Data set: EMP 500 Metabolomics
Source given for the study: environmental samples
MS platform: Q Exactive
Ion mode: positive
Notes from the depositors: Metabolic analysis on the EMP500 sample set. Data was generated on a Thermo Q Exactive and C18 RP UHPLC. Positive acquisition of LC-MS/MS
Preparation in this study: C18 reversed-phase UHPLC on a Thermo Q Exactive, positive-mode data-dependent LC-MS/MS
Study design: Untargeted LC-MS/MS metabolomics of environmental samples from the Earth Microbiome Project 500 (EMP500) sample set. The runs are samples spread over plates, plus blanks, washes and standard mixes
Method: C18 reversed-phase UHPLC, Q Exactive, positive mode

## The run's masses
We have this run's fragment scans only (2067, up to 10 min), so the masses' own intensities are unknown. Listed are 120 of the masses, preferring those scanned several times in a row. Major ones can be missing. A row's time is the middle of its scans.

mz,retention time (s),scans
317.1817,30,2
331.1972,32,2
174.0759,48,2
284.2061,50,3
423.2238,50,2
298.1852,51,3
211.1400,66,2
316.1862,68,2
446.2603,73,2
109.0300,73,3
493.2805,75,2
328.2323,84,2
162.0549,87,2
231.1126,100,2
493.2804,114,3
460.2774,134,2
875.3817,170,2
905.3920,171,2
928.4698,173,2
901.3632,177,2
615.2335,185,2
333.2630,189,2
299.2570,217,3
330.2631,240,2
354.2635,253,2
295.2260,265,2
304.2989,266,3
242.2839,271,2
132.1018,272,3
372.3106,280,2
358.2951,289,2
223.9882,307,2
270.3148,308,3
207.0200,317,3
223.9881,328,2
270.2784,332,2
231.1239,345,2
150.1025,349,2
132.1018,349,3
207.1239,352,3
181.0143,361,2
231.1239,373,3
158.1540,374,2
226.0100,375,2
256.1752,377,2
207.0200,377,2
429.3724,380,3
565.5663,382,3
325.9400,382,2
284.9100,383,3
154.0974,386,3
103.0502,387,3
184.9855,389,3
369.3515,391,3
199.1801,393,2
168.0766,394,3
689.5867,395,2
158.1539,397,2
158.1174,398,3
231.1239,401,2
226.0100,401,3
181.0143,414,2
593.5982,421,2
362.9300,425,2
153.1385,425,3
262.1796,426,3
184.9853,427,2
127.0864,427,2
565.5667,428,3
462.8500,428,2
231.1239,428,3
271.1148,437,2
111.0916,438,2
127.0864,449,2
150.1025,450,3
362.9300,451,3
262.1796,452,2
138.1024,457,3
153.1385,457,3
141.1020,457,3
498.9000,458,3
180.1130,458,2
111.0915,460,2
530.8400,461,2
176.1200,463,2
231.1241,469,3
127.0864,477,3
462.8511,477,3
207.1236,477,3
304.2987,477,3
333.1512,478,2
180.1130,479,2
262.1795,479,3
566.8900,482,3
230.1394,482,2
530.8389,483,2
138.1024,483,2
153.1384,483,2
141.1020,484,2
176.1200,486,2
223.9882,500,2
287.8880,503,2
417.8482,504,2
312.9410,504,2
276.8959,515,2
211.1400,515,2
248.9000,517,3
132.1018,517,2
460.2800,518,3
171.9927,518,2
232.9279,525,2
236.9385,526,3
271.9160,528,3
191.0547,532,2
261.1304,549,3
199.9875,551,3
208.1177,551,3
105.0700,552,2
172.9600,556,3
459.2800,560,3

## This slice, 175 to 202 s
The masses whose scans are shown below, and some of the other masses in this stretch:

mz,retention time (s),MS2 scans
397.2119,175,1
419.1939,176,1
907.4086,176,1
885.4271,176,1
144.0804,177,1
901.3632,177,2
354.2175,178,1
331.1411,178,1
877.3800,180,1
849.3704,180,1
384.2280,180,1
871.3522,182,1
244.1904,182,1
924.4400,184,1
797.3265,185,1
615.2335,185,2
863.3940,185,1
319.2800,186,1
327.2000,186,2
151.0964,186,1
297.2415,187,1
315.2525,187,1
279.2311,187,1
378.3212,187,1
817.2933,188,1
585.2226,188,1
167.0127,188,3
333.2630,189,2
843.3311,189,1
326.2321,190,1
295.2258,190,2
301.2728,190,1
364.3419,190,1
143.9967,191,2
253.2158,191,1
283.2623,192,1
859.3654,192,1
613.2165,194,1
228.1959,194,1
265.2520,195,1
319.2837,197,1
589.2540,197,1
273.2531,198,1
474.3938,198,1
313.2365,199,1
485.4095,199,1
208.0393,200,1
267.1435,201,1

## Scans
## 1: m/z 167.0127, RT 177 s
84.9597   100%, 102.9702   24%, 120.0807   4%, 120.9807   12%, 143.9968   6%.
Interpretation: Reads as inorganic or metal-containing ion. Estimated probability 0.80.

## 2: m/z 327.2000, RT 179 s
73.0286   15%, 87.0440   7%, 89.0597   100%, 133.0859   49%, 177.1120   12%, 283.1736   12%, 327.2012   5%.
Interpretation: [M+H]+ of C14H30O8, probably heptaethylene glycol, OCCOCCOCCOCCOCCOCCOCCO. Estimated probability 0.74. Likely class: Organooxygen compounds.
Possible structures for C14H30O8 [M+H]+ (probability): heptaethylene glycol, OCCOCCOCCOCCOCCOCCOCCO: 0.74 | something else: 0.26
Peak formulas, by exact mass: m/z 327.2012 precursor | m/z 283.1736 C12H27O7+ loss of C2H4O | m/z 177.1120 C8H17O4+ (*CCOCCOCCOCCO) | m/z 133.0859 C6H13O3+ (*CCOCCOCCO) | m/z 89.0597 C4H9O2+ (*CCOCCO) | m/z 87.0440 C4H7O2+ | m/z 73.0286 C3H5O2+

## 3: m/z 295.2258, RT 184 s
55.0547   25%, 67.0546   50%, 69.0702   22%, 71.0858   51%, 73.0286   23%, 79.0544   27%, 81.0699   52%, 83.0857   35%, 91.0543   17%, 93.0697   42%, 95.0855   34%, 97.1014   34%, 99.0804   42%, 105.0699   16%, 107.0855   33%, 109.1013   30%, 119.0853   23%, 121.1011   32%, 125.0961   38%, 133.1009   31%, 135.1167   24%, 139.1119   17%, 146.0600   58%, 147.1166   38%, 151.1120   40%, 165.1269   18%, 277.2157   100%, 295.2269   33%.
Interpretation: The ion is C18H31O3+. Estimated probability 1.00.
Peak formulas, by exact mass: m/z 295.2269 precursor | m/z 277.2157 C18H29O2+ loss of H2O | m/z 165.1269 C11H17O+ | m/z 151.1120 C10H15O+ | m/z 147.1166 C11H15+ | m/z 139.1119 C9H15O+ | m/z 135.1167 C10H15+ | m/z 133.1009 C10H13+ | m/z 125.0961 C8H13O+ | m/z 121.1011 C9H13+ | m/z 119.0853 C9H11+ | m/z 109.1013 C8H13+ | m/z 107.0855 C8H11+ | m/z 105.0699 C8H9+ | m/z 99.0804 C6H11O+ | m/z 97.1014 C7H13+ | m/z 95.0855 C7H11+ | m/z 93.0697 C7H9+ | m/z 91.0543 C7H7+ | m/z 83.0857 C6H11+ | m/z 81.0699 C6H9+ | m/z 79.0544 C6H7+ | m/z 73.0286 C3H5O2+ | m/z 71.0858 C5H11+ | m/z 69.0702 C5H9+ | m/z 67.0546 C5H7+ | m/z 55.0547 C4H7+

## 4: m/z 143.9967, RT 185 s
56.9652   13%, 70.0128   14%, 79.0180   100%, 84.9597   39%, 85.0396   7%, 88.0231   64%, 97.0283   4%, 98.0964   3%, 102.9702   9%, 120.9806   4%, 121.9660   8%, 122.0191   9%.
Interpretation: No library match. No confident formula. By mass alone: 79.0180 C5H3O+.

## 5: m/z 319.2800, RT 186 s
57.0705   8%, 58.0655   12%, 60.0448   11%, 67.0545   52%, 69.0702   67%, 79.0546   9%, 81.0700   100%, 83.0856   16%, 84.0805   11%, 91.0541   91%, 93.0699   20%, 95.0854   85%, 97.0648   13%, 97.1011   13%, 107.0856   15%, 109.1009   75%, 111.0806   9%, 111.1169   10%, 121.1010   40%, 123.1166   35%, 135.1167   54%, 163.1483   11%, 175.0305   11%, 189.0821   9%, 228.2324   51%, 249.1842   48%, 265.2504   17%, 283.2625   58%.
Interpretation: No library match. No confident formula. By mass alone: 111.1169 C8H15+, 111.0806 C7H11O+, 109.1009 C8H13+, 107.0856 C8H11+, 97.1011 C7H13+, 97.0648 C6H9O+, 95.0854 C7H11+, 93.0699 C7H9+, 91.0541 C7H7+, 84.0805 C5H10N+, 83.0856 C6H11+, 81.0700 C6H9+, 79.0546 C6H7+, 69.0702 C5H9+, 67.0545 C5H7+, 60.0448 C2H6NO+, 58.0655 C3H8N+, 57.0705 C4H9+. Possible markers: 91.0541 (benzyl or tropylium).

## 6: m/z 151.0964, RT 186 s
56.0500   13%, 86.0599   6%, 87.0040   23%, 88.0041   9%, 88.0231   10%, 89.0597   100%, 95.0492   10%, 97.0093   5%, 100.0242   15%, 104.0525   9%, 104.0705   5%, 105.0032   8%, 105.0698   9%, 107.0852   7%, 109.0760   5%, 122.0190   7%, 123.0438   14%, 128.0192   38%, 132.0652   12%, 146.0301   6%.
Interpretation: [M+H]+ of C6H14O4, probably Triethylene glycol, OCCOCCOCCO. Much of the strong signal is not assigned to this ion.

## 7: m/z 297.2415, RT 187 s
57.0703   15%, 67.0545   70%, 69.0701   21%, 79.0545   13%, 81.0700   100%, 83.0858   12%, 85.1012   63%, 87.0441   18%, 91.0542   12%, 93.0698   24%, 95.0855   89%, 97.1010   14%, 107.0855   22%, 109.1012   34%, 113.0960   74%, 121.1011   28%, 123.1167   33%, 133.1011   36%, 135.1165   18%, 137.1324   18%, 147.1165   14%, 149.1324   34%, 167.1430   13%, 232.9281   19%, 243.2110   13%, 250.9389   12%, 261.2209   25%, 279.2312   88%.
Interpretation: The ion is C18H33O3+. Estimated probability 1.00.
Peak formulas, by exact mass: m/z 279.2312 C18H31O2+ loss of H2O | m/z 261.2209 C18H29O+ loss of 2 H2O | m/z 243.2110 C18H27+ loss of 3 H2O | m/z 167.1430 C11H19O+ | m/z 149.1324 C11H17+ | m/z 147.1165 C11H15+ | m/z 137.1324 C10H17+ | m/z 135.1165 C10H15+ | m/z 133.1011 C10H13+ | m/z 123.1167 C9H15+ | m/z 121.1011 C9H13+ | m/z 113.0960 C7H13O+ | m/z 109.1012 C8H13+ | m/z 107.0855 C8H11+ | m/z 97.1010 C7H13+ | m/z 95.0855 C7H11+ | m/z 93.0698 C7H9+ | m/z 91.0542 C7H7+ | m/z 87.0441 C4H7O2+ | m/z 85.1012 C6H13+ | m/z 83.0858 C6H11+ | m/z 81.0700 C6H9+ | m/z 79.0545 C6H7+ | m/z 69.0701 C5H9+ | m/z 67.0545 C5H7+ | m/z 57.0703 C4H9+

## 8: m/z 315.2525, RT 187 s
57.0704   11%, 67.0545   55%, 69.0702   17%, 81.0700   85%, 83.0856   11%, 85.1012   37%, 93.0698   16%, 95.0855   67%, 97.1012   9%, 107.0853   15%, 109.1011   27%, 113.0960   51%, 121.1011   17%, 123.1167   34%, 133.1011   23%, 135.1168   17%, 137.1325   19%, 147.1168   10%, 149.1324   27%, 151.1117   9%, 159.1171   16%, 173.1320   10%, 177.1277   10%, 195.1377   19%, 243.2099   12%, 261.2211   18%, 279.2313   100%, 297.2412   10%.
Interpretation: Ion C18H35O4+, likely [M+H]+ of C18H34O4; structure open. Estimated probability 0.92. Likely class: Fatty Acyls.
Peak formulas, by exact mass: m/z 297.2412 C18H33O3+ loss of H2O | m/z 279.2313 C18H31O2+ loss of 2 H2O | m/z 261.2211 C18H29O+ loss of 3 H2O | m/z 243.2099 C18H27+ | m/z 173.1320 C13H17+ | m/z 159.1171 C12H15+ | m/z 151.1117 C10H15O+ | m/z 149.1324 C11H17+ | m/z 147.1168 C11H15+ | m/z 137.1325 C10H17+ | m/z 135.1168 C10H15+ | m/z 133.1011 C10H13+ | m/z 123.1167 C9H15+ | m/z 121.1011 C9H13+ | m/z 113.0960 C7H13O+ | m/z 109.1011 C8H13+ | m/z 107.0853 C8H11+ | m/z 97.1012 C7H13+ | m/z 95.0855 C7H11+ | m/z 93.0698 C7H9+ | m/z 85.1012 C6H13+ | m/z 83.0856 C6H11+ | m/z 81.0700 C6H9+ | m/z 69.0702 C5H9+ | m/z 67.0545 C5H7+ | m/z 57.0704 C4H9+

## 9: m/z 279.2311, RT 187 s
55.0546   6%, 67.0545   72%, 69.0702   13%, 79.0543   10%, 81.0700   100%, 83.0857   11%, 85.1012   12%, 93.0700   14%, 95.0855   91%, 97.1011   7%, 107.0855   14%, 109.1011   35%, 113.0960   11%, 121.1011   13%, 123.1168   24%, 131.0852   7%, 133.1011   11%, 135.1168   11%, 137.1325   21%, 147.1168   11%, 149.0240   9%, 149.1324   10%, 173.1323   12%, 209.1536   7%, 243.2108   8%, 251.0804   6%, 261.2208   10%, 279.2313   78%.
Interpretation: Elutes with scan 8, and together they fit one molecule, C18H34O4, as [M+H]+ there and [M+H-2H2O]+ here. That would make the ion C18H31O2+.
Peak formulas, by exact mass: m/z 279.2313 precursor | m/z 261.2208 C18H29O+ loss of H2O | m/z 243.2108 C18H27+ loss of 2 H2O | m/z 209.1536 C13H21O2+ loss of C5H10 | m/z 149.1324 C11H17+ | m/z 147.1168 C11H15+ | m/z 137.1325 C10H17+ | m/z 135.1168 C10H15+ | m/z 133.1011 C10H13+ | m/z 131.0852 C10H11+ | m/z 123.1168 C9H15+ | m/z 121.1011 C9H13+ | m/z 113.0960 C7H13O+ | m/z 109.1011 C8H13+ | m/z 107.0855 C8H11+ | m/z 97.1011 C7H13+ | m/z 95.0855 C7H11+ | m/z 93.0700 C7H9+ | m/z 85.1012 C6H13+ | m/z 83.0857 C6H11+ | m/z 81.0700 C6H9+ | m/z 79.0543 C6H7+ | m/z 69.0702 C5H9+ | m/z 67.0545 C5H7+ | m/z 55.0546 C4H7+

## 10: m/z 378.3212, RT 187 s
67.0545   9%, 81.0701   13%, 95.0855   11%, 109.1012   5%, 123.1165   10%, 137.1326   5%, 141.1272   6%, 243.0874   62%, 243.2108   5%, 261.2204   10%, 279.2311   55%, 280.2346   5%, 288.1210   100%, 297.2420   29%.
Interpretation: Best ion formula, uncertain: C20H44NO5+. A better scan would help confirm this. Much of the strong signal is not assigned to this ion.

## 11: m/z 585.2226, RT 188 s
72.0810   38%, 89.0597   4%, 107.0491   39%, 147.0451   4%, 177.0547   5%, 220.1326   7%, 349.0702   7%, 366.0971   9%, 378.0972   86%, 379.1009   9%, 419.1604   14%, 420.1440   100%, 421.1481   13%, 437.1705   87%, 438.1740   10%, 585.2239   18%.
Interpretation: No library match. No confident formula. By mass alone: 107.0491 C7H7O+, 72.0810 C4H10N+.

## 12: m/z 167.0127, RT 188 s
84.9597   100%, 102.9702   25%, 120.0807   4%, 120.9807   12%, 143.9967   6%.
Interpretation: Reads as inorganic or metal-containing ion. Estimated probability 0.80.

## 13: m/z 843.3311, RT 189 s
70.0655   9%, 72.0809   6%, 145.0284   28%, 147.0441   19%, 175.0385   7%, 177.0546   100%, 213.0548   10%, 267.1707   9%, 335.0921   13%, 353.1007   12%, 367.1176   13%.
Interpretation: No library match. No confident formula. By mass alone: 72.0809 C4H10N+, 70.0655 C4H8N+.

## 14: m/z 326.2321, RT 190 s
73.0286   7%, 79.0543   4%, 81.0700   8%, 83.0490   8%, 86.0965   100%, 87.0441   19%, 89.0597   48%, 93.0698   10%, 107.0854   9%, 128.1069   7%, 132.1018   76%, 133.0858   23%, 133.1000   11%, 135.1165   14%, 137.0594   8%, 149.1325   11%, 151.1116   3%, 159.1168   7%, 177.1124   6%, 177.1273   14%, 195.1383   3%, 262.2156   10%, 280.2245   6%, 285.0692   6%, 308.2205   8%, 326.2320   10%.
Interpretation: The ion is C18H32NO4+. Estimated probability 1.00. Likely class: Carboxylic acids and derivatives.
Possible structures for C18H31NO4 [M+H]+ (probability): N-<9,10-dihydrojasmonoyl>-(S)-isoleucine, CCCCCC1C(=O)CCC1CC(=O)NC(C(=O)O)C(C)CC: 0.21 | something else: 0.79
Peak formulas, by exact mass: m/z 326.2320 precursor | m/z 308.2205 C18H30NO3+ loss of H2O | m/z 262.2156 C17H28NO+ loss of CH2O2 + H2O | m/z 177.1273 C12H17O+ | m/z 159.1168 C12H15+ | m/z 149.1325 C11H17+ | m/z 137.0594 C8H9O2+ | m/z 135.1165 C10H15+ | m/z 132.1018 C6H14NO2+ | m/z 128.1069 C7H14NO+ | m/z 107.0854 C8H11+ | m/z 93.0698 C7H9+ | m/z 87.0441 C4H7O2+ | m/z 86.0965 C5H12N+ | m/z 83.0490 C5H7O+ | m/z 81.0700 C6H9+ | m/z 73.0286 C3H5O2+

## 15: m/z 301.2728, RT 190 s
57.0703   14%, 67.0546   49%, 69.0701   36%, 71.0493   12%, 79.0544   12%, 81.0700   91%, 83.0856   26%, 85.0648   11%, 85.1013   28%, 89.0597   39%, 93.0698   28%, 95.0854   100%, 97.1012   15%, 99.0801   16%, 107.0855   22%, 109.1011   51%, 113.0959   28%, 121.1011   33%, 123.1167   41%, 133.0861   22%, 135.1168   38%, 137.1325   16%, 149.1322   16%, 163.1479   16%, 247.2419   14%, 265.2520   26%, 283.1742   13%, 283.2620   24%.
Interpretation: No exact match. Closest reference: FA 18:1 ([M+H]+ 283.2632), shifted by +18.0106 (+H2O). That gives C18H37O3+. Probably water added: a hydrated form, or a less dehydrated ion of the same compound; the site is not known. The formula is firmer than the structure.
Peak formulas, by exact mass: m/z 283.2620 C18H35O2+ loss of H2O | m/z 265.2520 C18H33O+ loss of 2 H2O | m/z 247.2419 C18H31+ loss of 3 H2O | m/z 163.1479 C12H19+ | m/z 149.1322 C11H17+ | m/z 137.1325 C10H17+ | m/z 135.1168 C10H15+ | m/z 123.1167 C9H15+ | m/z 121.1011 C9H13+ | m/z 113.0959 C7H13O+ | m/z 109.1011 C8H13+ | m/z 107.0855 C8H11+ | m/z 99.0801 C6H11O+ | m/z 97.1012 C7H13+ | m/z 95.0854 C7H11+ | m/z 93.0698 C7H9+ | m/z 85.1013 C6H13+ | m/z 85.0648 C5H9O+ | m/z 83.0856 C6H11+ | m/z 81.0700 C6H9+ | m/z 79.0544 C6H7+ | m/z 71.0493 C4H7O+ | m/z 69.0701 C5H9+ | m/z 67.0546 C5H7+ | m/z 57.0703 C4H9+

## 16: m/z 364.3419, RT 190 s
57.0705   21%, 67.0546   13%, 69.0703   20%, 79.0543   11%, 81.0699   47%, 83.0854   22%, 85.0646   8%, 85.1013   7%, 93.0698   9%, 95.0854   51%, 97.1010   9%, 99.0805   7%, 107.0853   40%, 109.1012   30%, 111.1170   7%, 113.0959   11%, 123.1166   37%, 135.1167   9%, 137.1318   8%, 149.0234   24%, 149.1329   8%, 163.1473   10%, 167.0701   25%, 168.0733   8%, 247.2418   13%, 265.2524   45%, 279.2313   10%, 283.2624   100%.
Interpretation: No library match. No confident formula. By mass alone: 163.1473 C12H19+, 149.1329 C11H17+, 137.1318 C10H17+, 135.1167 C10H15+, 123.1166 C9H15+, 111.1170 C8H15+, 109.1012 C8H13+, 107.0853 C8H11+, 99.0805 C6H11O+, 97.1010 C7H13+, 95.0854 C7H11+, 93.0698 C7H9+, 85.1013 C6H13+, 83.0854 C6H11+, 81.0699 C6H9+, 79.0543 C6H7+, 69.0703 C5H9+, 67.0546 C5H7+, 57.0705 C4H9+.

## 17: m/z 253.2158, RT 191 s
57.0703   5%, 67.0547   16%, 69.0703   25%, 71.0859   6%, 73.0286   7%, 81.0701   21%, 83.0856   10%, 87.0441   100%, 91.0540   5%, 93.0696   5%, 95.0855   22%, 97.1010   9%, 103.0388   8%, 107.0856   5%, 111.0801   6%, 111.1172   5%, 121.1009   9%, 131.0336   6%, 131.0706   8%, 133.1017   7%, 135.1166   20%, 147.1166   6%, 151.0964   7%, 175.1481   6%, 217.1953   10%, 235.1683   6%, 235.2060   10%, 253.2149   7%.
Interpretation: The ion is C16H29O2+. Estimated probability 1.00.
Peak formulas, by exact mass: m/z 253.2149 precursor | m/z 235.2060 C16H27O+ loss of H2O | m/z 217.1953 C16H25+ loss of 2 H2O | m/z 175.1481 C13H19+ | m/z 135.1166 C10H15+ | m/z 133.1017 C10H13+ | m/z 121.1009 C9H13+ | m/z 111.1172 C8H15+ | m/z 111.0801 C7H11O+ | m/z 107.0856 C8H11+ | m/z 97.1010 C7H13+ | m/z 95.0855 C7H11+ | m/z 93.0696 C7H9+ | m/z 91.0540 C7H7+ | m/z 87.0441 C4H7O2+ | m/z 83.0856 C6H11+ | m/z 81.0701 C6H9+ | m/z 73.0286 C3H5O2+ | m/z 71.0859 C5H11+ | m/z 69.0703 C5H9+ | m/z 67.0547 C5H7+ | m/z 57.0703 C4H9+

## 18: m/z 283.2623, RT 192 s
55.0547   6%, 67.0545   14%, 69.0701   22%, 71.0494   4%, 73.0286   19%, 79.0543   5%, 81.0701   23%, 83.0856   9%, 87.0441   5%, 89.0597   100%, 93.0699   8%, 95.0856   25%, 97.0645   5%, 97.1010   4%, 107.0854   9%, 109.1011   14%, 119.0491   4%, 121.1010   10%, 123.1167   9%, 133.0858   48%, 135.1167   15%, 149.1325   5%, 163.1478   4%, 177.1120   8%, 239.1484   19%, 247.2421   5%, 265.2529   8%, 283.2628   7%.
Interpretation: The ion is C18H35O2+. Estimated probability 1.00.
Peak formulas, by exact mass: m/z 283.2628 precursor | m/z 265.2529 C18H33O+ loss of H2O | m/z 247.2421 C18H31+ loss of 2 H2O | m/z 149.1325 C11H17+ | m/z 135.1167 C10H15+ | m/z 123.1167 C9H15+ | m/z 121.1010 C9H13+ | m/z 109.1011 C8H13+ | m/z 107.0854 C8H11+ | m/z 97.0645 C6H9O+ | m/z 95.0856 C7H11+ | m/z 93.0699 C7H9+ | m/z 87.0441 C4H7O2+ | m/z 83.0856 C6H11+ | m/z 81.0701 C6H9+ | m/z 79.0543 C6H7+ | m/z 73.0286 C3H5O2+ | m/z 69.0701 C5H9+ | m/z 67.0545 C5H7+ | m/z 55.0547 C4H7+

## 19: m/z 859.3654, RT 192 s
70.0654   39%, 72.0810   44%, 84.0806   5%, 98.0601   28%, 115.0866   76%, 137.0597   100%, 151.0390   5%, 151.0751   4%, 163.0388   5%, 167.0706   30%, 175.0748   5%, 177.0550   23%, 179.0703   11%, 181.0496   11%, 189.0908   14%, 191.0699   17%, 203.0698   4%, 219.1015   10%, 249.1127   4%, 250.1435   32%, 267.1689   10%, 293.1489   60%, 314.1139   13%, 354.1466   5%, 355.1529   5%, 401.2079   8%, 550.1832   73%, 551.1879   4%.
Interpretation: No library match. No confident formula. By mass alone: 115.0866 C5H11N2O+, 98.0601 C5H8NO+, 72.0810 C4H10N+, 70.0654 C4H8N+. Possible markers: 70.0654 (proline immonium).

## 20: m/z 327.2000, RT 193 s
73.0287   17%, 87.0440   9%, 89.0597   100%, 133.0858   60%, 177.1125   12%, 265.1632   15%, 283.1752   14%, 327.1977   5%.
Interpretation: [M+H]+ of C14H30O8, probably heptaethylene glycol, OCCOCCOCCOCCOCCOCCOCCO. Estimated probability 0.73. Likely class: Organooxygen compounds.
Possible structures for C14H30O8 [M+H]+ (probability): heptaethylene glycol, OCCOCCOCCOCCOCCOCCOCCO: 0.73 | something else: 0.27
Peak formulas, by exact mass: m/z 327.1977 precursor | m/z 283.1752 C12H27O7+ loss of C2H4O | m/z 265.1632 C12H25O6+ (*CCOCCOCCOCCOCCOCCO) | m/z 177.1125 C8H17O4+ (*CCOCCOCCOCCO) | m/z 133.0858 C6H13O3+ (*CCOCCOCCO) | m/z 89.0597 C4H9O2+ (*CCOCCO) | m/z 87.0440 C4H7O2+ | m/z 73.0287 C3H5O2+

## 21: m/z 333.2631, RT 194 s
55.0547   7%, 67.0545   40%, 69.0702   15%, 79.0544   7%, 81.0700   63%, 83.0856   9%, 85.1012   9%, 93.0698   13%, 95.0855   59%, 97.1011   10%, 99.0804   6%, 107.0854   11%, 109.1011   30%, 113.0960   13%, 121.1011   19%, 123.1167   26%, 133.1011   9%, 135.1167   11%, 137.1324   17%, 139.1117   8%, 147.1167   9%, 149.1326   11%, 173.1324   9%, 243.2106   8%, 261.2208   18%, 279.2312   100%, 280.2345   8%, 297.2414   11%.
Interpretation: Ion C18H37O5+, likely [M+H]+ of C18H36O5; structure open. Estimated probability 0.99. Likely class: Fatty Acyls.
Possible structures for C18H36O5 [M+H]+ (probability): CCCCCC(O)C(O)CC(O)CCCCCCCCC(=O)O (in silico): 0.05 | 9,10,13-trihydroxystearic acid, CCCCCC(O)CCC(O)C(O)CCCCCCCC(=O)O: 0.04 | 9,12,13-trihydroxyoctadecanoic acid, CCCCCC(O)C(O)CCC(O)CCCCCCCC(=O)O (in silico): 0.03 | something else: 0.88
Peak formulas, by exact mass: m/z 297.2414 C18H33O3+ loss of 2 H2O | m/z 279.2312 C18H31O2+ loss of 3 H2O | m/z 261.2208 C18H29O+ | m/z 243.2106 C18H27+ | m/z 173.1324 C13H17+ | m/z 149.1326 C11H17+ | m/z 147.1167 C11H15+ | m/z 139.1117 C9H15O+ | m/z 137.1324 C10H17+ | m/z 135.1167 C10H15+ | m/z 133.1011 C10H13+ | m/z 123.1167 C9H15+ | m/z 121.1011 C9H13+ | m/z 113.0960 C7H13O+ | m/z 109.1011 C8H13+ | m/z 107.0854 C8H11+ | m/z 99.0804 C6H11O+ | m/z 97.1011 C7H13+ | m/z 95.0855 C7H11+ | m/z 93.0698 C7H9+ | m/z 85.1012 C6H13+ | m/z 83.0856 C6H11+ | m/z 81.0700 C6H9+ | m/z 79.0544 C6H7+ | m/z 69.0702 C5H9+ | m/z 67.0545 C5H7+ | m/z 55.0547 C4H7+

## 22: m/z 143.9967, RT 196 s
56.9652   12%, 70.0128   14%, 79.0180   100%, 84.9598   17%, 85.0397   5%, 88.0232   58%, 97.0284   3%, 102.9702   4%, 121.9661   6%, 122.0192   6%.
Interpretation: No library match. No confident formula. By mass alone: 79.0180 C5H3O+.

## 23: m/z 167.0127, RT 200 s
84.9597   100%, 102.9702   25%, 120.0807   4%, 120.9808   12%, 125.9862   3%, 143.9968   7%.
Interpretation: Reads as inorganic or metal-containing ion. Estimated probability 0.80.

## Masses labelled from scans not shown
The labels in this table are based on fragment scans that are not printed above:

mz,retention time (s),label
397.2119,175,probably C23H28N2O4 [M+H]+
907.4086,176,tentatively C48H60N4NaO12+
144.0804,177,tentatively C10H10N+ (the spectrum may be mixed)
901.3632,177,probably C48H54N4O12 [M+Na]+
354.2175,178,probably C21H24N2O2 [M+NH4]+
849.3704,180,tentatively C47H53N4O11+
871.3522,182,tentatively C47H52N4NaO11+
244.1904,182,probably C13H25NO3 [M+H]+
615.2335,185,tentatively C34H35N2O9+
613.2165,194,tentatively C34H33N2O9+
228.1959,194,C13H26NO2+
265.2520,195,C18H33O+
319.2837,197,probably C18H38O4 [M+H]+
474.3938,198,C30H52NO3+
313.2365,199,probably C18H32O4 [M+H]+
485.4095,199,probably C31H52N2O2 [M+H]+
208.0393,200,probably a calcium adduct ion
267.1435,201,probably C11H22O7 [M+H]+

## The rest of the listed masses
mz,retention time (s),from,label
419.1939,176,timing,probably [M+Na]+ of the molecule that gives 397.2119 (C23H28N2O4)
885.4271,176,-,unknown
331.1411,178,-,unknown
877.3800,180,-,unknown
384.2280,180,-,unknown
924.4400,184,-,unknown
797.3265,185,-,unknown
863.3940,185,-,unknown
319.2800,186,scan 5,unknown
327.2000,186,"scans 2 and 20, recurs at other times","likely heptaethylene glycol, C14H30O8 [M+H]+, usually a lab contaminant (perhaps background, or a peak's tail)"
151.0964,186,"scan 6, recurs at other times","likely Triethylene glycol, C6H14O4 [M+H]+ (the spectrum may be mixed), usually a lab contaminant (perhaps background, or a peak's tail)"
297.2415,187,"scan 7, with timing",probably [M+H-2H2O]+ of the molecule that gives 333.2630 (C18H36O5)
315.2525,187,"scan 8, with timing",probably [M+H-H2O]+ of the molecule that gives 333.2630 (C18H36O5)
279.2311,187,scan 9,C18H31O2+
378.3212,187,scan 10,tentatively C20H44NO5+ (the spectrum may be mixed)
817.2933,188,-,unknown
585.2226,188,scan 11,unknown
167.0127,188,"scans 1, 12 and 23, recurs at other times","probably an inorganic or metal-containing ion (perhaps background, or a peak's tail)"
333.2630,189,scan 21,probably C18H36O5 [M+H]+
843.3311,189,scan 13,unknown
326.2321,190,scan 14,C18H32NO4+
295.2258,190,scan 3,C18H31O3+
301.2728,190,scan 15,C18H37O3+
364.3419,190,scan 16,unknown
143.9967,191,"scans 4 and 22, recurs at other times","unknown (perhaps background, or a peak's tail)"
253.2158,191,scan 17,C16H29O2+
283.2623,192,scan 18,C18H35O2+
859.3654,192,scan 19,unknown
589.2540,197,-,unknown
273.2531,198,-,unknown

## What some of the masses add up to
- At 175 s, 2 masses probably come from one molecule, C23H28N2O4: 397.2119 [M+H]+ and 419.1939 [M+Na]+.
- At 189 s, 3 masses probably come from one molecule, C18H36O5: 333.2630 [M+H]+, 315.2525 [M+H-H2O]+ and 297.2415 [M+H-2H2O]+.